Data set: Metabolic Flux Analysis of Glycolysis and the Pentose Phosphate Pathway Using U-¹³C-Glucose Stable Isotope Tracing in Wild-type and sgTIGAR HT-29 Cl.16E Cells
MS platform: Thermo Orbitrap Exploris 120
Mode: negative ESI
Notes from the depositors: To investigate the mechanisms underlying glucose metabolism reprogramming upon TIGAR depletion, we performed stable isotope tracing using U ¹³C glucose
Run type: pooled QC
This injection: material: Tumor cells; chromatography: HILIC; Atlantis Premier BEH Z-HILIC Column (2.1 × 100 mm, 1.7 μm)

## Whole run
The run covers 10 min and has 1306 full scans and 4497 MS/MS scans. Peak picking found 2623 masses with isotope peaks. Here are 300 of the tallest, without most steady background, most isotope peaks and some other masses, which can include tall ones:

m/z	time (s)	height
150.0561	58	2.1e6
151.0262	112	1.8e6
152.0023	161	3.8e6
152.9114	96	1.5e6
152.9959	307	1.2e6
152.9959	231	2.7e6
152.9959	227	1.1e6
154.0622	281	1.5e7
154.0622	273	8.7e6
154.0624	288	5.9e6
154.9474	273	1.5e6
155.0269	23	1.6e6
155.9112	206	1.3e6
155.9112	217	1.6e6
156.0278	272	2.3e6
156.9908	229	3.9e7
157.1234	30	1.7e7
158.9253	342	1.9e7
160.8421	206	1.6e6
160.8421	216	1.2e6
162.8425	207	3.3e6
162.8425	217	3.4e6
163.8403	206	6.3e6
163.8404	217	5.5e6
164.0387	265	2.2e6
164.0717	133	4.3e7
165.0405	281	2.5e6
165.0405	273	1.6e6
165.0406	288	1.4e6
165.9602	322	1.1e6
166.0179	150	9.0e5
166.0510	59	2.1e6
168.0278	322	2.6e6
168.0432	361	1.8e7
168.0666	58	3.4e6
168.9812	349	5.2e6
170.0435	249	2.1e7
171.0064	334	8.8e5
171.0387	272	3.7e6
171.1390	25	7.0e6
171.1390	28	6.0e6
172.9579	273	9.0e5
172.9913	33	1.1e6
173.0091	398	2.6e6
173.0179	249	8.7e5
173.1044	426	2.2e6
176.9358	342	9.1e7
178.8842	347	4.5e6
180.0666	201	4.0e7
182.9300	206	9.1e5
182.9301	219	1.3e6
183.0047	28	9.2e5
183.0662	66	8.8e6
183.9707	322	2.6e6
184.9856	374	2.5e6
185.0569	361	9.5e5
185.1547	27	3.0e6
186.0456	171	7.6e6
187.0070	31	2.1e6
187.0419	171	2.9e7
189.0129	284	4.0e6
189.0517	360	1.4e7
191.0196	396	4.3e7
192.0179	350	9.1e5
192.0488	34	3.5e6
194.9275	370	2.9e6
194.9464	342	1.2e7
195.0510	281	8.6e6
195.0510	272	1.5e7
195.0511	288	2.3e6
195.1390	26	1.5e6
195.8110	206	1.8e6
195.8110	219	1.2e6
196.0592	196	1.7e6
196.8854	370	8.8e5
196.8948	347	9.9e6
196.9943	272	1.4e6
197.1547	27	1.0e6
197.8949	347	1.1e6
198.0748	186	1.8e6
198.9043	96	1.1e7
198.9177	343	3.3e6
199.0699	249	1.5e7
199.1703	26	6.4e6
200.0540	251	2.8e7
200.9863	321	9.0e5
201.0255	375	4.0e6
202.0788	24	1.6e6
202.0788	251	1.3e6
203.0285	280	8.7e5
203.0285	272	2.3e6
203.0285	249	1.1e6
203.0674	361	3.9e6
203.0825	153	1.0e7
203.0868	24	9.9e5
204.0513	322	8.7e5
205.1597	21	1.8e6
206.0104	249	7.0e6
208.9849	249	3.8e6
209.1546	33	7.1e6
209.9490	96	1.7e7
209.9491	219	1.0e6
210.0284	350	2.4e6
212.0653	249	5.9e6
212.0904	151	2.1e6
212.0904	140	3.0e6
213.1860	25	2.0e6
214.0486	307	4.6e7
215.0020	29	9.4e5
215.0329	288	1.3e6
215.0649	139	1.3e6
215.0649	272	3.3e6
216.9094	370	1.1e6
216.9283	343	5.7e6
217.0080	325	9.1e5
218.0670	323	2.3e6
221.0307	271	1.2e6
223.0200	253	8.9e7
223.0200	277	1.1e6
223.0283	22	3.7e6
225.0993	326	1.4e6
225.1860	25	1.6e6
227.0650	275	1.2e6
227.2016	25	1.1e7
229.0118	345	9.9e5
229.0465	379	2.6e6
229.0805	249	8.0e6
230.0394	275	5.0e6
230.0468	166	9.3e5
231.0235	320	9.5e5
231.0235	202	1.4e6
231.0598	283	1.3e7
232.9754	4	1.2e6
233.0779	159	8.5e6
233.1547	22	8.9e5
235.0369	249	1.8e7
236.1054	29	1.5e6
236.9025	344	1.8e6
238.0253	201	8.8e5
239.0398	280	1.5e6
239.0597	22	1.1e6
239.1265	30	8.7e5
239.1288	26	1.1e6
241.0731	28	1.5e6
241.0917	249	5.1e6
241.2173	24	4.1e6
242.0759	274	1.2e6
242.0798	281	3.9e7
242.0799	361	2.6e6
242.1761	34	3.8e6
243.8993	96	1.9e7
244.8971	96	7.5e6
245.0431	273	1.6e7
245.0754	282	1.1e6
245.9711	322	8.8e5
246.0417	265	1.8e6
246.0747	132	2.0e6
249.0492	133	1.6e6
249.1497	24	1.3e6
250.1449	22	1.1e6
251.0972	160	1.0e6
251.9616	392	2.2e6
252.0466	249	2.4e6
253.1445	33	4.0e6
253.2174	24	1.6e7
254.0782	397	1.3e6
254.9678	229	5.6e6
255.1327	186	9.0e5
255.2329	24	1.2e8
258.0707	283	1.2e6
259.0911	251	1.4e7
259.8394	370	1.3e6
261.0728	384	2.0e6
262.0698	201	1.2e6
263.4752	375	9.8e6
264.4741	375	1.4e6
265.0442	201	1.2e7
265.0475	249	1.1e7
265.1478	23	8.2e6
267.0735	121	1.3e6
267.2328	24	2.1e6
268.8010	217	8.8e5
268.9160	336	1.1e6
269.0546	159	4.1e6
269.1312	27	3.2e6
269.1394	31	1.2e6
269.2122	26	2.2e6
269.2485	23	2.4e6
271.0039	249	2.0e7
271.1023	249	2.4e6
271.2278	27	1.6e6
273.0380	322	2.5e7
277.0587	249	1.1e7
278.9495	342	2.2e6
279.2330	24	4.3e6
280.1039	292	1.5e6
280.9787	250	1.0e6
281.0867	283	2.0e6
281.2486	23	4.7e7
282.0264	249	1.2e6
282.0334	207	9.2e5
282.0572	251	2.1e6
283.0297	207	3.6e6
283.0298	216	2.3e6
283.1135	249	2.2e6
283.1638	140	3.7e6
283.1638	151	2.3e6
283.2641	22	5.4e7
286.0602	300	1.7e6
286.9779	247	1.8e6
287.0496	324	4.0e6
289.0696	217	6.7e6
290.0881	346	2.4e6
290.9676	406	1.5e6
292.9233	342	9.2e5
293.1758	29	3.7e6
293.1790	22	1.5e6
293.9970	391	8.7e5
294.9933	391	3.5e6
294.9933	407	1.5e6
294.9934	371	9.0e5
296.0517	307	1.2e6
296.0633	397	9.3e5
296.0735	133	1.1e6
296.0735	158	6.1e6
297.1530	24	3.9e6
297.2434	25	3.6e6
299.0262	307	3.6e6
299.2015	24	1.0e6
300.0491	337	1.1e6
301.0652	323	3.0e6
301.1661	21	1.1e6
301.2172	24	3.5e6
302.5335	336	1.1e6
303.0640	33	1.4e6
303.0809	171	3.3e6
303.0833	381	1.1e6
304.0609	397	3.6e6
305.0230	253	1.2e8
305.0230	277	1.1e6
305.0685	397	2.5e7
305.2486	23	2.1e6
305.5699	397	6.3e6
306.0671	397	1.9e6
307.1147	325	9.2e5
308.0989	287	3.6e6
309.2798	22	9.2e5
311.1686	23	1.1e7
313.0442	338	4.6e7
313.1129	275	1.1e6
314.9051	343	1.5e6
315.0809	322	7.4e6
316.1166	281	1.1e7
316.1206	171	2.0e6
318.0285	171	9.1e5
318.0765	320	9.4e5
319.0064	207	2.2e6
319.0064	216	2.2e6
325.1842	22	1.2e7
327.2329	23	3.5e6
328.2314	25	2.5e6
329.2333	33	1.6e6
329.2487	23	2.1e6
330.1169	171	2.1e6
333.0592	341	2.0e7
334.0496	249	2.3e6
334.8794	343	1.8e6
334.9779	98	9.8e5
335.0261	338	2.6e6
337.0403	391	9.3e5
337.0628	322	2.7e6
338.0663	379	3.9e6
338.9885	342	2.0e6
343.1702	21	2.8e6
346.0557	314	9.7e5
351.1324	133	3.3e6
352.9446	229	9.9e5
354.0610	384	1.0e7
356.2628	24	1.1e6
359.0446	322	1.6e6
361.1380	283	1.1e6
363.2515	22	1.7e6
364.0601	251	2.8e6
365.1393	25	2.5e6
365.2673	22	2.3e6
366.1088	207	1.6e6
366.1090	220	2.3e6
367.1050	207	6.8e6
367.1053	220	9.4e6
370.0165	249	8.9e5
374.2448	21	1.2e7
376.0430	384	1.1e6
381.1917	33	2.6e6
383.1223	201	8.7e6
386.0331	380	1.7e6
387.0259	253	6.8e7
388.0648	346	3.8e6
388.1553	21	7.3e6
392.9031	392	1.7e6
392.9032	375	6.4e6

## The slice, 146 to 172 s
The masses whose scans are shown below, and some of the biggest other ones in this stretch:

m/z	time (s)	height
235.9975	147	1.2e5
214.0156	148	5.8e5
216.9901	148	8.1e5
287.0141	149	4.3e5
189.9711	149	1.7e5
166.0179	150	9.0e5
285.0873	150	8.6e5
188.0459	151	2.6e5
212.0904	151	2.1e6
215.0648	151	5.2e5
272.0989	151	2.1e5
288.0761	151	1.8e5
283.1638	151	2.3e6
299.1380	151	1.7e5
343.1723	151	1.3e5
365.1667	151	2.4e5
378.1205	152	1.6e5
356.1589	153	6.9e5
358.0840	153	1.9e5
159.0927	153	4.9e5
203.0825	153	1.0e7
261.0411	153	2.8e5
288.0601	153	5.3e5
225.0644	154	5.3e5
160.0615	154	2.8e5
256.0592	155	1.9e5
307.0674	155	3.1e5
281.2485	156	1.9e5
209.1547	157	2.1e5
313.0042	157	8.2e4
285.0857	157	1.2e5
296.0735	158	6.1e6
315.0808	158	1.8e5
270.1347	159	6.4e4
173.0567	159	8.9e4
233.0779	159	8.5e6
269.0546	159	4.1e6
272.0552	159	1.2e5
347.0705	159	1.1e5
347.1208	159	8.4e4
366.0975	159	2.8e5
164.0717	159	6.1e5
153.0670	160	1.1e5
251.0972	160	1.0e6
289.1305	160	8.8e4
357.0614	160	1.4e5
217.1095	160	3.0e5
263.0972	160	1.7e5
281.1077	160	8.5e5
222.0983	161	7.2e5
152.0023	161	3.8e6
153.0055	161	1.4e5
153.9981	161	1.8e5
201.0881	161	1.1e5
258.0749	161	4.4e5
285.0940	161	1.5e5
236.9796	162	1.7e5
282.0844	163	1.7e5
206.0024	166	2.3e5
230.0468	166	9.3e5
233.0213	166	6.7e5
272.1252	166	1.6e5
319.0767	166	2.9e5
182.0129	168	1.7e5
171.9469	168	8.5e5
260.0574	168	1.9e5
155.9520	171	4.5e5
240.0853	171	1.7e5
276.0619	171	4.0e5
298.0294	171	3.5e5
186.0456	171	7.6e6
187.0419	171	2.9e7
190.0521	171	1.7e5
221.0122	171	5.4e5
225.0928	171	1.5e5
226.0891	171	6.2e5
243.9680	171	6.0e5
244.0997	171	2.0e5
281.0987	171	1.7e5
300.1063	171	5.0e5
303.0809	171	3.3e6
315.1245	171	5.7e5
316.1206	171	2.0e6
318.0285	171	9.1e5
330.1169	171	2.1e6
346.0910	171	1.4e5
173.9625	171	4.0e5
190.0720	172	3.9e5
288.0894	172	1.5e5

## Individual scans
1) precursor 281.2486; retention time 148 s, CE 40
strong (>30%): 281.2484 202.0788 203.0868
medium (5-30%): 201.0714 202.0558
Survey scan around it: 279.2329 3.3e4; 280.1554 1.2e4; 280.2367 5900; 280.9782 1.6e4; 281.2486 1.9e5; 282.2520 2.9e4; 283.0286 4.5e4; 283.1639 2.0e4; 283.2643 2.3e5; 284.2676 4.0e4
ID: Composition C18H33O2-; not identified further. Much of the strong signal is not assigned to this ion.

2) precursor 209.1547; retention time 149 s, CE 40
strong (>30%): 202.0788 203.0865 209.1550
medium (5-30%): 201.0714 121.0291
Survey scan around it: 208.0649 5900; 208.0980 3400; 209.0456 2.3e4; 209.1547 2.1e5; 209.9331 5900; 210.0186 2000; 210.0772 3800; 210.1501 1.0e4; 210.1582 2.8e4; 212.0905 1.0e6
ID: Composition C13H21O2-; not identified further. Possibly formed in the source. Much of the strong signal is not assigned to this ion.

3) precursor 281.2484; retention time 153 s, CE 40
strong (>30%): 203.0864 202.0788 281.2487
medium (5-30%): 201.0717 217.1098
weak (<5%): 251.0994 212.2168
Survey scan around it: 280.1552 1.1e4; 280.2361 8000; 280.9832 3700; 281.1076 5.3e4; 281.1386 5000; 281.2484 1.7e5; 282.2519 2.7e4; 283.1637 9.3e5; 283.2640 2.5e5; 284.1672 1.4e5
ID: Composition C18H33O2-; not identified further. Much of the strong signal is not assigned to this ion.

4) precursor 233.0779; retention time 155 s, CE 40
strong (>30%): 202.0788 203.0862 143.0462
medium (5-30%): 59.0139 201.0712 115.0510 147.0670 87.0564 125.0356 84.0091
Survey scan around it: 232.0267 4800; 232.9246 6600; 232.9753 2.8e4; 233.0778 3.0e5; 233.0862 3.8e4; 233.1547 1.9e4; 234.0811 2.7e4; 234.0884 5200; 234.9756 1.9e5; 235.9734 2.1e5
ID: Composition C8H13N2O6-; not identified further. A better scan would help confirm this. Much of the strong signal is not assigned to this ion.

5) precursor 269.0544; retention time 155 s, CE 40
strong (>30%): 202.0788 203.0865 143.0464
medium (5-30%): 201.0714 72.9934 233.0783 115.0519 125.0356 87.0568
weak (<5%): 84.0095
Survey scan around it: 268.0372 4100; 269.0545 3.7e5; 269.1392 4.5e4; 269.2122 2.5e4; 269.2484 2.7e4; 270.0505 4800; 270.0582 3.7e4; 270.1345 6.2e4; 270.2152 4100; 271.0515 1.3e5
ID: Comes out with scan 4, and together they fit one molecule, C8H14N2O6, as [M-H]- there and [M+Cl]- here. So this ion is probably C8H14ClN2O6-.

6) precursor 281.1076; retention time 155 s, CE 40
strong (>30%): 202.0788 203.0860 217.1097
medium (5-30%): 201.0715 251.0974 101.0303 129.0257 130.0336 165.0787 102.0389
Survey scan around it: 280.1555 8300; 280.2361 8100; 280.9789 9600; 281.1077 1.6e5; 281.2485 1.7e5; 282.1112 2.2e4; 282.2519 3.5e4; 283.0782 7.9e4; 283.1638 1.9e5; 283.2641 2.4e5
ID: Candidate ion formulas, none certain: C12H17N4O2S-, score 0.91. Top candidate: [M-H]- of C12H18N4O2S. Assuming C12H17N4O2S-: assigned ions: 251.0974 C11H15N4OS-, 217.1097 C11H13N4O-, 165.0787 C7H9N4O-, 130.0336 C5H8NOS-, 102.0389 C4H8NS-. The spectrum may be mixed.

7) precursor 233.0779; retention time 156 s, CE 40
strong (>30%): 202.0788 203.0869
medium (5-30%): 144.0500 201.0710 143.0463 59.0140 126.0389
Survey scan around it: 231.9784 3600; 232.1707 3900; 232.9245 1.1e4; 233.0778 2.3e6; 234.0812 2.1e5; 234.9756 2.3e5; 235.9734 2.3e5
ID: Best ion formula, uncertain: C8H13N2O6-. A better scan would help confirm this. Much of the strong signal is not assigned to this ion.

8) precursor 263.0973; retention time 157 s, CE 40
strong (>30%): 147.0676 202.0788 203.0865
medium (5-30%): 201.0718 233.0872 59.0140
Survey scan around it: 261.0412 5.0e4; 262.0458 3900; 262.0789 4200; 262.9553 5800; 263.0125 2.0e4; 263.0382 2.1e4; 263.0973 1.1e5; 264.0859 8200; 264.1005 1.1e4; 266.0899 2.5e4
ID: Neutral losses: CH2O to 233.0872. By mass alone: 147.0676 C7H7N4-, 59.0140 C2H3O2-.

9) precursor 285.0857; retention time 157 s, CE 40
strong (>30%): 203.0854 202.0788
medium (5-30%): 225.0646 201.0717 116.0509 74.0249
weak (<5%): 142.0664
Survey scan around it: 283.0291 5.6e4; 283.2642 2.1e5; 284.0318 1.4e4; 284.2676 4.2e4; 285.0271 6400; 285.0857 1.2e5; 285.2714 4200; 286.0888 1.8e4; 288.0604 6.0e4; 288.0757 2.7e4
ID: Neutral losses: C2H4O2 to 225.0646. By mass alone: 116.0509 C8H6N-, 74.0249 C2H4NO2-.

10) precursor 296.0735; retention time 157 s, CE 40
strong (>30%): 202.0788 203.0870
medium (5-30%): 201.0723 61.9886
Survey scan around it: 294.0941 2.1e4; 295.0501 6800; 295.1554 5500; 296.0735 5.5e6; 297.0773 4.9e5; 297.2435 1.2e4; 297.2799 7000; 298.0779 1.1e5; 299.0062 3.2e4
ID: Elutes with scan 4, and the two masses fit one molecule, C8H14N2O6, as [M-H]- there and [M+NO3]- here. Going by this scan only: Candidate ion formulas, none certain: C17H11FNO3-, score 0.32.

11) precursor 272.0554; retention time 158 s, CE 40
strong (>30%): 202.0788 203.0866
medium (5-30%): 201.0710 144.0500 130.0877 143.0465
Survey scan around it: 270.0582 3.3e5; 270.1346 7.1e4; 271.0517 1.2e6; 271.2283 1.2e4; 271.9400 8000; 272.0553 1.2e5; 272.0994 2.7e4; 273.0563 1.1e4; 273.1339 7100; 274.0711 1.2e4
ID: By mass alone: 143.0465 C5H7N2O3-, 130.0877 C6H12NO2-.

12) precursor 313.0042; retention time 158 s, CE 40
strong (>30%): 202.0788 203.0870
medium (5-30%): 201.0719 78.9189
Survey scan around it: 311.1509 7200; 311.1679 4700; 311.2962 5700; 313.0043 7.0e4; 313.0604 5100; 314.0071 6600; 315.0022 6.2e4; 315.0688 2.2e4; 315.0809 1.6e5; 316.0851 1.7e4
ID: Candidate ion formulas, none certain: C17H11BrF-, score 0.19.

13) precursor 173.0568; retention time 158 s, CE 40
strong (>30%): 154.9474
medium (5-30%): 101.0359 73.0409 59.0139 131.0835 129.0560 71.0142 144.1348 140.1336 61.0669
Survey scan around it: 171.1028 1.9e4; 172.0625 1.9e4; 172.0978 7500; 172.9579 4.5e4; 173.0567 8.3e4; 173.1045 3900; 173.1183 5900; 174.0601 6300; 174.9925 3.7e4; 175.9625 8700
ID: Best ion formula, uncertain: C6H9N2O4-. Much of the strong signal is not assigned to this ion.

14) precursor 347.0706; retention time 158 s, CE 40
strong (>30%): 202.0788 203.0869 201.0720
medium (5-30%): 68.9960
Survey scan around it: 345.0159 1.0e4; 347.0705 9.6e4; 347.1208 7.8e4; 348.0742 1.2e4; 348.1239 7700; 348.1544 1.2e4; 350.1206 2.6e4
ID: Elutes with scan 4, and the two masses fit one molecule, C8H14N2O6, as [M-H]- there and [M+CF3COO]- here. That would make the ion C10H14F3N2O8-.

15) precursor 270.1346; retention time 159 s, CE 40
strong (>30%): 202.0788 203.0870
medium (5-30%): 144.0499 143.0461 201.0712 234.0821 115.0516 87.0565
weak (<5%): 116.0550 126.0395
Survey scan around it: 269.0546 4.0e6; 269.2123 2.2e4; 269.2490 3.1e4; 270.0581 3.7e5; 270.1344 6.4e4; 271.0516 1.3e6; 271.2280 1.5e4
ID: By mass alone: 87.0565 C3H7N2O-. The spectrum may be mixed.

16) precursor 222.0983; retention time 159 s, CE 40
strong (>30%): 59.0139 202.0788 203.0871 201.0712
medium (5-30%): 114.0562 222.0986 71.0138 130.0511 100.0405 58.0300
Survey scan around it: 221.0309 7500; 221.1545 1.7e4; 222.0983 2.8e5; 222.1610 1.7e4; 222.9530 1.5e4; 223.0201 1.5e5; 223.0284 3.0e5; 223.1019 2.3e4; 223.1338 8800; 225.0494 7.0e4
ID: Ion C8H16NO6-, likely [M-H]- of C8H17NO6; structure open.

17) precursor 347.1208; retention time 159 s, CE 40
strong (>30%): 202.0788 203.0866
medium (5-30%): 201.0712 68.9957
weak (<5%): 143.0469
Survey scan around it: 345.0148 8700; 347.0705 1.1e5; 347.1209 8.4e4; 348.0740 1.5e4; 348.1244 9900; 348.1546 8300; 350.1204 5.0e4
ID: Candidate ion formulas, none certain: C23H20ClO-, score 0.22. The spectrum may be mixed.

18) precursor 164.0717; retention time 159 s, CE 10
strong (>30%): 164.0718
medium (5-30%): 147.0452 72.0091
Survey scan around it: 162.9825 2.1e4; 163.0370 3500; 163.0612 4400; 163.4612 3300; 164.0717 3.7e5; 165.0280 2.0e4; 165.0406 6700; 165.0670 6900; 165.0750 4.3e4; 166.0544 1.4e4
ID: [M-H]- of C9H11NO2, probably Phenylalanine, NC(Cc1ccccc1)C(=O)O.
Ranked candidates for C9H11NO2 [M-H]-: Phenylalanine, NC(Cc1ccccc1)C(=O)O (0.87) | something else (0.13)
Fragment ions: m/z 72.0091 C2H2NO2- (C7H8 lost) | m/z 147.0452 C9H7O2- (NH3 lost) | m/z 164.0718 C9H10NO2- precursor

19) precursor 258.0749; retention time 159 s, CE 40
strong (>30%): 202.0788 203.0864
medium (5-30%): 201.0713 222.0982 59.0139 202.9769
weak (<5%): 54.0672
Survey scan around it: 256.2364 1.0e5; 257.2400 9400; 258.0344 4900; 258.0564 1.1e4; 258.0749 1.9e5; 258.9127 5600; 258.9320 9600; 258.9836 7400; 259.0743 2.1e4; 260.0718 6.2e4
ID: Elutes with scan 16, and together they fit one molecule, C8H17NO6, as [M-H]- there and [M+Cl]- here. So this ion is probably C8H17ClNO6-.

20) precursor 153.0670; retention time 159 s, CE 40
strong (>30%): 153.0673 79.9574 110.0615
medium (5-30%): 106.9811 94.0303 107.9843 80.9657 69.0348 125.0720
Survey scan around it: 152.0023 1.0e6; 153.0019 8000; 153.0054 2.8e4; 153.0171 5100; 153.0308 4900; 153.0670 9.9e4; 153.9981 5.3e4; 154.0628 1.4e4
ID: Ion C7H9N2O2-, likely [M-H]- of C7H10N2O2; structure open.

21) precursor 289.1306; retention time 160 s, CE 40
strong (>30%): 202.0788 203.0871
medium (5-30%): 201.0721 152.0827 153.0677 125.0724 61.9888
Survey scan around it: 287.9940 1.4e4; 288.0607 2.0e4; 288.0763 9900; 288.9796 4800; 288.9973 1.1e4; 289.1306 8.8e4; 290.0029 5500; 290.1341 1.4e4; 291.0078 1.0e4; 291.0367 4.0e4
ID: By mass alone: 152.0827 C7H10N3O-, 125.0724 C6H9N2O-.

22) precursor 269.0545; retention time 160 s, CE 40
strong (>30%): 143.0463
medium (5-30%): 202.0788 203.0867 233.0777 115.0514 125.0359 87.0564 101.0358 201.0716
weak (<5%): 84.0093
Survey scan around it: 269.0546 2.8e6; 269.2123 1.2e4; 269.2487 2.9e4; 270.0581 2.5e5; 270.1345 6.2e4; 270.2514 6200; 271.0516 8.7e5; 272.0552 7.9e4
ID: Elutes with scan 4, and together they fit one molecule, C8H14N2O6, as [M-H]- there and [M+Cl]- here. So this ion is probably C8H14ClN2O6-.
Ranked candidates for C8H14N2O6 [M+Cl]-: O=CNCC(=O)NC1OC(CO)C(O)C1O (0.25) | O=CNCC(=O)NC1OCC(O)C(O)C1O (in silico) (0.10) | NC(=O)CN(C=O)C1OC(CO)C(O)C1O (0.06) | something else (0.59)
Fragment ions: m/z 84.0093 C3H2NO2- (C5H12ClNO4 lost) | m/z 87.0564 C3H7N2O- (C5H7ClO5 lost) | m/z 101.0358 C3H5N2O2- (C5H9ClO4 lost) | m/z 115.0514 C4H7N2O2- (C4H7ClO4 lost) | m/z 125.0359 C5H5N2O2- | m/z 143.0463 C5H7N2O3- (C3H7ClO3 lost) | m/z 233.0777 C8H13N2O6- (HCl lost)

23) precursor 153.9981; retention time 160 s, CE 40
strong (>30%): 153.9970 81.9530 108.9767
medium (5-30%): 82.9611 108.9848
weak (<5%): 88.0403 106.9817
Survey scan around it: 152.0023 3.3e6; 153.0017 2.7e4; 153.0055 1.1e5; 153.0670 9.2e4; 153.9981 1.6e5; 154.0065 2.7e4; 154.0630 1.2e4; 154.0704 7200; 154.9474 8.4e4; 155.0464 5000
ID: Reads as inorganic or metal-containing ion.

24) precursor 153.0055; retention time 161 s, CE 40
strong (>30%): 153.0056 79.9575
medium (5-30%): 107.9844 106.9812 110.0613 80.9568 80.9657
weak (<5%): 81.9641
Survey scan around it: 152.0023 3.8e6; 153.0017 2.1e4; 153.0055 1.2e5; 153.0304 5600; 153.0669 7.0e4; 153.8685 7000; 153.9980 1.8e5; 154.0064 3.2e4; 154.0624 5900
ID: Ion C3H6NO4S-, likely [M-H]- of C3H7NO4S; structure open. Class: Organic sulfonic acids and derivatives. What was isolated is the M+1 isotope of that ion.

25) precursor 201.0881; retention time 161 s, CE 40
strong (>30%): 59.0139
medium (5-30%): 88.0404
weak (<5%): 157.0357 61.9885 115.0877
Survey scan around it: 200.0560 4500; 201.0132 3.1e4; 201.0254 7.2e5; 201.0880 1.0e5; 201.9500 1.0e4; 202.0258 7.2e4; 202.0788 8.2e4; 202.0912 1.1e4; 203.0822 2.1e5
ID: Ion C8H13N2O4-, likely [M-H]- of C8H14N2O4; structure open. Class: Carboxylic acids and derivatives.
Ranked candidates for C8H14N2O4 [M-H]-: 2-[[(2S)-2-acetamidopropanoyl]amino]propanoic acid, CC(=O)NC(C)C(=O)NC(C)C(=O)O (0.41) | 2-[acetyl-[(2S)-2-aminopropanoyl]amino]propanoic acid, CC(=O)N(C(=O)C(C)N)C(C)C(=O)O (0.21) | something else (0.38)
Fragment ions: m/z 59.0139 C2H3O2- (C6H10N2O2 lost) | m/z 88.0404 C3H6NO2- (C5H7NO2 lost) | m/z 115.0877 C5H11N2O- (C3H2O3 lost)

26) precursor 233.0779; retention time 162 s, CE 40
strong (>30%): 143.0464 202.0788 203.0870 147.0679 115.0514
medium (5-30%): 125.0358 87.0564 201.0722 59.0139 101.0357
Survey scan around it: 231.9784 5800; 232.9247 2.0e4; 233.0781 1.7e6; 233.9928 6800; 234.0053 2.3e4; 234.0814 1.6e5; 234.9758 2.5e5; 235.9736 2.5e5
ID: Appears at about the same time as scan 22, and together they fit one molecule, C8H14N2O6, as [M+Cl]- there and [M-H]- here. The ion is then C8H13N2O6-.
Ranked candidates for C8H14N2O6 [M-H]-: O=CNCC(=O)NC1OC(CO)C(O)C1O (0.53) | NC(=O)CN(C=O)C1OC(CO)C(O)C1O (0.03) | O=CNCC(=O)NC1OCC(O)C(O)C1O (in silico) (0.03) | something else (0.41)
Fragment ions: m/z 59.0139 C2H3O2- (C6H10N2O4 lost) | m/z 87.0564 C3H7N2O- (C5H6O5 lost) | m/z 101.0357 C3H5N2O2- (C5H8O4 lost) | m/z 115.0514 C4H7N2O2- (C4H6O4 lost) | m/z 125.0358 C5H5N2O2- (C3H8O4 lost) | m/z 143.0464 C5H7N2O3- (C3H6O3 lost)

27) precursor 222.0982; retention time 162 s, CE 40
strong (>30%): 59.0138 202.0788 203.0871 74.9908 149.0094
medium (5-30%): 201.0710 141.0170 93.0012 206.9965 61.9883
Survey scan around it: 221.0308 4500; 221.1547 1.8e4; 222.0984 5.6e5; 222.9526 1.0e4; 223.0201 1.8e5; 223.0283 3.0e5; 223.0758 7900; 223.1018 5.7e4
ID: Composition C8H16NO6-; not identified further. A better scan would help confirm this. Much of the strong signal is not assigned to this ion.

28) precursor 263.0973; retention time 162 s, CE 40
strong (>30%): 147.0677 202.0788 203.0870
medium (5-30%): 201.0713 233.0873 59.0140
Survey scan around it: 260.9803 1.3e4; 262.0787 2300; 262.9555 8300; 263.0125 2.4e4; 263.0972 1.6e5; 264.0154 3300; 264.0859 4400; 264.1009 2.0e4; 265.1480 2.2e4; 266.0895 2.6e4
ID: Neutral losses: CH2O to 233.0873. By mass alone: 147.0677 C7H7N4-, 59.0140 C2H3O2-.

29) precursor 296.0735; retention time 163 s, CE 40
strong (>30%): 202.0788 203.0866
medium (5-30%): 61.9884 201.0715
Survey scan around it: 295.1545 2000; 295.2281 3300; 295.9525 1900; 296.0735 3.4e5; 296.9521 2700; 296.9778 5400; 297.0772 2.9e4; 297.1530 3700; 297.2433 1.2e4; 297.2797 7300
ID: Elutes with scan 22, and together they fit one molecule, C8H14N2O6, as [M+Cl]- there and [M+NO3]- here. From this scan alone: Candidate ion formulas, none certain: C17H11FNO3-, score 0.33.

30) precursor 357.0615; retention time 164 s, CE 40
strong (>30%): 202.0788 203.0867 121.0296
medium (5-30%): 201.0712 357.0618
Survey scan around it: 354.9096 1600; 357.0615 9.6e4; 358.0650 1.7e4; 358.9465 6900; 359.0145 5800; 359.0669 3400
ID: Best ion formula, uncertain: C18H13O8-.
Ranked candidates for C18H14O8 [M-H]-: Dibenzoyl-tartaric acid, O=C(OC(C(=O)O)C(OC(=O)c1ccccc1)C(=O)O)c1ccccc1 (0.18) | 4-[2-(4-carboxybenzoyl)oxyethoxycarbonyl]benzoic acid, O=C(O)c1ccc(C(=O)OCCOC(=O)c2ccc(C(=O)O)cc2)cc1 (0.18) | 3-[2-(3-carboxybenzoyl)oxyethoxycarbonyl]benzoic acid, O=C(O)c1cccc(C(=O)OCCOC(=O)c2cccc(C(=O)O)c2)c1 (0.03) | something else (0.61)
Fragment ions: m/z 121.0296 C7H5O2- | m/z 357.0618 C18H13O8- precursor

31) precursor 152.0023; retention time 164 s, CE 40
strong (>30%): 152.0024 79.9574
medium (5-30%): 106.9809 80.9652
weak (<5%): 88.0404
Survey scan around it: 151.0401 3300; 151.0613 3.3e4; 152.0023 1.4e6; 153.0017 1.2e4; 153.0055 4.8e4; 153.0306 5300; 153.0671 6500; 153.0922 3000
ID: Composition C3H6NO4S-; not identified further. Class: Organic sulfonic acids and derivatives.
Fragment ions: m/z 80.9652 HO3S- (C3H5NO lost) | m/z 88.0404 C3H6NO2- (O2S lost) | m/z 106.9809 C2H3O3S- (CH3NO lost) | m/z 152.0024 C3H6NO4S- precursor

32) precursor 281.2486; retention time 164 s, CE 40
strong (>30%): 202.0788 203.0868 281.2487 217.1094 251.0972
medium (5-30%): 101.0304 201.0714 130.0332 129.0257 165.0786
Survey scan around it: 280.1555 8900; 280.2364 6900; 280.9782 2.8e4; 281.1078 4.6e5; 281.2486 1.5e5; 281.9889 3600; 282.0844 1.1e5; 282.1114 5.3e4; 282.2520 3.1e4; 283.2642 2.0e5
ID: Best ion formula, uncertain: C18H33O2-. Much of the strong signal is not assigned to this ion. The spectrum may be mixed.

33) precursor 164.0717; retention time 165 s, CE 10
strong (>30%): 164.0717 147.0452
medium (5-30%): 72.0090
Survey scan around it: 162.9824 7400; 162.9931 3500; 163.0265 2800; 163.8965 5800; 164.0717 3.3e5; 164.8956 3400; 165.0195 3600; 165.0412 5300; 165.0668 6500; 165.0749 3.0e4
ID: Ion C9H10NO2-, likely [M-H]- of C9H11NO2; structure open.
Ranked candidates for C9H11NO2 [M-H]-: Phenylalanine, NC(Cc1ccccc1)C(=O)O (0.30) | something else (0.70)
Fragment ions: m/z 72.0090 C2H2NO2- (C7H8 lost) | m/z 147.0452 C9H7O2- (NH3 lost) | m/z 164.0717 C9H10NO2- precursor

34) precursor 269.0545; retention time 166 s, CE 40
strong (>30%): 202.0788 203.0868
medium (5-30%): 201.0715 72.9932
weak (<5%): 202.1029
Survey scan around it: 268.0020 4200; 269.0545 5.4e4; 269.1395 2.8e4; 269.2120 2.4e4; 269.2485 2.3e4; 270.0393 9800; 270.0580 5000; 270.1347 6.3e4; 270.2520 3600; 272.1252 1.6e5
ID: Appears at about the same time as scan 4, and the two masses fit one molecule, C8H14N2O6, as [M-H]- there and [M+Cl]- here. The ion is then C8H14ClN2O6-.

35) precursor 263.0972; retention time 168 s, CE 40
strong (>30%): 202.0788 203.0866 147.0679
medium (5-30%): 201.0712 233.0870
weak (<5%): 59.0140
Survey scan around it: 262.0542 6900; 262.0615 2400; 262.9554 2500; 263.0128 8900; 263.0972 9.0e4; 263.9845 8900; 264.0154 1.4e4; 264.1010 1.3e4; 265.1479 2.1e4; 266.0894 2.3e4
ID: Neutral losses: CH2O to 233.0870. By mass alone: 147.0679 C7H7N4-.

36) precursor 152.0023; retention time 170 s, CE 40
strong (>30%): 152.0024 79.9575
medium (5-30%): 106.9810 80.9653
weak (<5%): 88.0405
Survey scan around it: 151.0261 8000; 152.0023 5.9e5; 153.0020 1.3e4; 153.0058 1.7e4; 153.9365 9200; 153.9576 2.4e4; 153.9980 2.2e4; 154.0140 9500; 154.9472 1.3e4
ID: Ion C3H6NO4S-, likely [M-H]- of C3H7NO4S; structure open. Class: Organic sulfonic acids and derivatives.
Ranked candidates for C3H7NO4S [M-H]-: 2-formamidoethanesulfonic acid, O=CNCCS(=O)(=O)O (in silico) (0.19) | something else (0.81)
Fragment ions: m/z 80.9653 HO3S- (C3H5NO lost) | m/z 88.0405 C3H6NO2- (O2S lost) | m/z 106.9810 C2H3O3S- (CH3NO lost) | m/z 152.0024 C3H6NO4S- precursor

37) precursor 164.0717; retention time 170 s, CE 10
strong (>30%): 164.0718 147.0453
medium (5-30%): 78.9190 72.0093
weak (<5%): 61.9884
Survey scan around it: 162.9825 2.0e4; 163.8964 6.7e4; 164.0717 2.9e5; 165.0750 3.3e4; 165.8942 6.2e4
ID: Ion C9H10NO2-, likely [M-H]- of C9H11NO2; structure open.
Ranked candidates for C9H11NO2 [M-H]-: Phenylalanine, NC(Cc1ccccc1)C(=O)O (0.41) | 4-(2-aminocyclopropyl)benzene-1,3-diol, NC1CC1c1ccc(O)cc1O (0.04) | something else (0.55)
Fragment ions: m/z 72.0093 C2H2NO2- (C7H8 lost) | m/z 147.0453 C9H7O2- (NH3 lost) | m/z 164.0718 C9H10NO2- precursor

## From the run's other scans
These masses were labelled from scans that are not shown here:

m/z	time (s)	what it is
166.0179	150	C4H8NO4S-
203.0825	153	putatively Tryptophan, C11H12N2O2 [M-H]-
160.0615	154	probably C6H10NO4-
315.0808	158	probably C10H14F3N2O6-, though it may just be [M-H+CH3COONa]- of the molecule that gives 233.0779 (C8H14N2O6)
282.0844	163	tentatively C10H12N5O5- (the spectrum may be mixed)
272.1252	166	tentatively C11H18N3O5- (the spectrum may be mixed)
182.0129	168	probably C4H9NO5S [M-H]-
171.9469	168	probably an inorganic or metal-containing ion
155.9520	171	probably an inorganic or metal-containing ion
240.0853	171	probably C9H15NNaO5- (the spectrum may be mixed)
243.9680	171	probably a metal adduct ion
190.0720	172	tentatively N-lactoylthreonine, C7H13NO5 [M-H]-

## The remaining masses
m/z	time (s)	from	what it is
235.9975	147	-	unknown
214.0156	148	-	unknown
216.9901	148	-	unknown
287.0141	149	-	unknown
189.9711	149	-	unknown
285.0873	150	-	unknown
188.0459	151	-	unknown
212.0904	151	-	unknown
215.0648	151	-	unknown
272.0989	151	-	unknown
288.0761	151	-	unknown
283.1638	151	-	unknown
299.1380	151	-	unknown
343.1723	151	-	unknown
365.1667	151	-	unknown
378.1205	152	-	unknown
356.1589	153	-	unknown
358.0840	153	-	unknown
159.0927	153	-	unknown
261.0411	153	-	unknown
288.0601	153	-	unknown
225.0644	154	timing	probably [M+Na-2H]- of the molecule that gives 203.0825 (putatively Tryptophan)
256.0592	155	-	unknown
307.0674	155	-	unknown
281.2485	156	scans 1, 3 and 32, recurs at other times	probably C18H33O2- (the spectrum may be mixed) (perhaps background, or a peak's tail)
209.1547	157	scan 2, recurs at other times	probably C13H21O2- (the spectrum may be mixed) (perhaps background, or a peak's tail)
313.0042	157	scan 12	unknown
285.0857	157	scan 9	unknown
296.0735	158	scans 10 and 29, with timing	probably [M+NO3]- of the molecule that gives 233.0779 (C8H14N2O6)
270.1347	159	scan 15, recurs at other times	unknown (perhaps background, or a peak's tail)
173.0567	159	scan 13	tentatively C6H9N2O4- (the spectrum may be mixed)
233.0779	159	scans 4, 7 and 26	probably C8H14N2O6 [M-H]-
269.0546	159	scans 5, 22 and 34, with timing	probably [M+Cl]- of the molecule that gives 233.0779 (C8H14N2O6)
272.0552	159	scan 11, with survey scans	probably an isotope peak of 269.0546
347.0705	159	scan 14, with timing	probably [M+CF3COO]- of the molecule that gives 233.0779 (C8H14N2O6)
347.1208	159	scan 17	unknown
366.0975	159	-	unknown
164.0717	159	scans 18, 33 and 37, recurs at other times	likely Phenylalanine, C9H11NO2 [M-H]- (perhaps background, or a peak's tail)
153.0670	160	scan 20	probably C7H10N2O2 [M-H]-
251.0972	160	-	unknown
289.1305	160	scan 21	unknown
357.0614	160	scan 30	tentatively C18H13O8-
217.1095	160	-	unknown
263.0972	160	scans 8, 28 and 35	unknown
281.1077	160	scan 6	unknown
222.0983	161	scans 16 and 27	probably C8H17NO6 [M-H]-
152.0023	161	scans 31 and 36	probably C3H7NO4S [M-H]-
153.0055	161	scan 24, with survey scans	probably an isotope peak of 152.0023
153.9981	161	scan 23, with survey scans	probably an isotope peak of 152.0023
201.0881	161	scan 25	probably C8H14N2O4 [M-H]-
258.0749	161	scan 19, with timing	probably [M+Cl]- of the molecule that gives 222.0983 (C8H17NO6)
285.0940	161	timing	probably [M+NO3]- of the molecule that gives 222.0983 (C8H17NO6)
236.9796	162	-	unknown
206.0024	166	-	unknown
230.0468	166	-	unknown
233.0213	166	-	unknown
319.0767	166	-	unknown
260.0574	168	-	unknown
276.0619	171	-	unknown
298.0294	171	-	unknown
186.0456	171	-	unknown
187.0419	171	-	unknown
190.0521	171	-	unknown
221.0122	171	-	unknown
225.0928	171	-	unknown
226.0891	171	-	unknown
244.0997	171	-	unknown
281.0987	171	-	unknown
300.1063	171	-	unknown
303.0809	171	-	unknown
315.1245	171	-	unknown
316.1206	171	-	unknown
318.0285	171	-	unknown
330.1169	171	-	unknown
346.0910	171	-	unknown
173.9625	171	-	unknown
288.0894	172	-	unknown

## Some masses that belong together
- At 153 s, 2 masses probably come from one molecule, putatively Tryptophan (C11H12N2O2): 203.0825 [M-H]- and 225.0644 [M+Na-2H]-.
- At 159 s, 4 masses probably come from one molecule, C8H14N2O6: 233.0779 [M-H]-, 269.0546 [M+Cl]-, 296.0735 [M+NO3]- and 347.0705 [M+CF3COO]-.
- At 161 s, 3 masses probably come from one molecule, C8H17NO6: 222.0983 [M-H]-, 258.0749 [M+Cl]- and 285.0940 [M+NO3]-.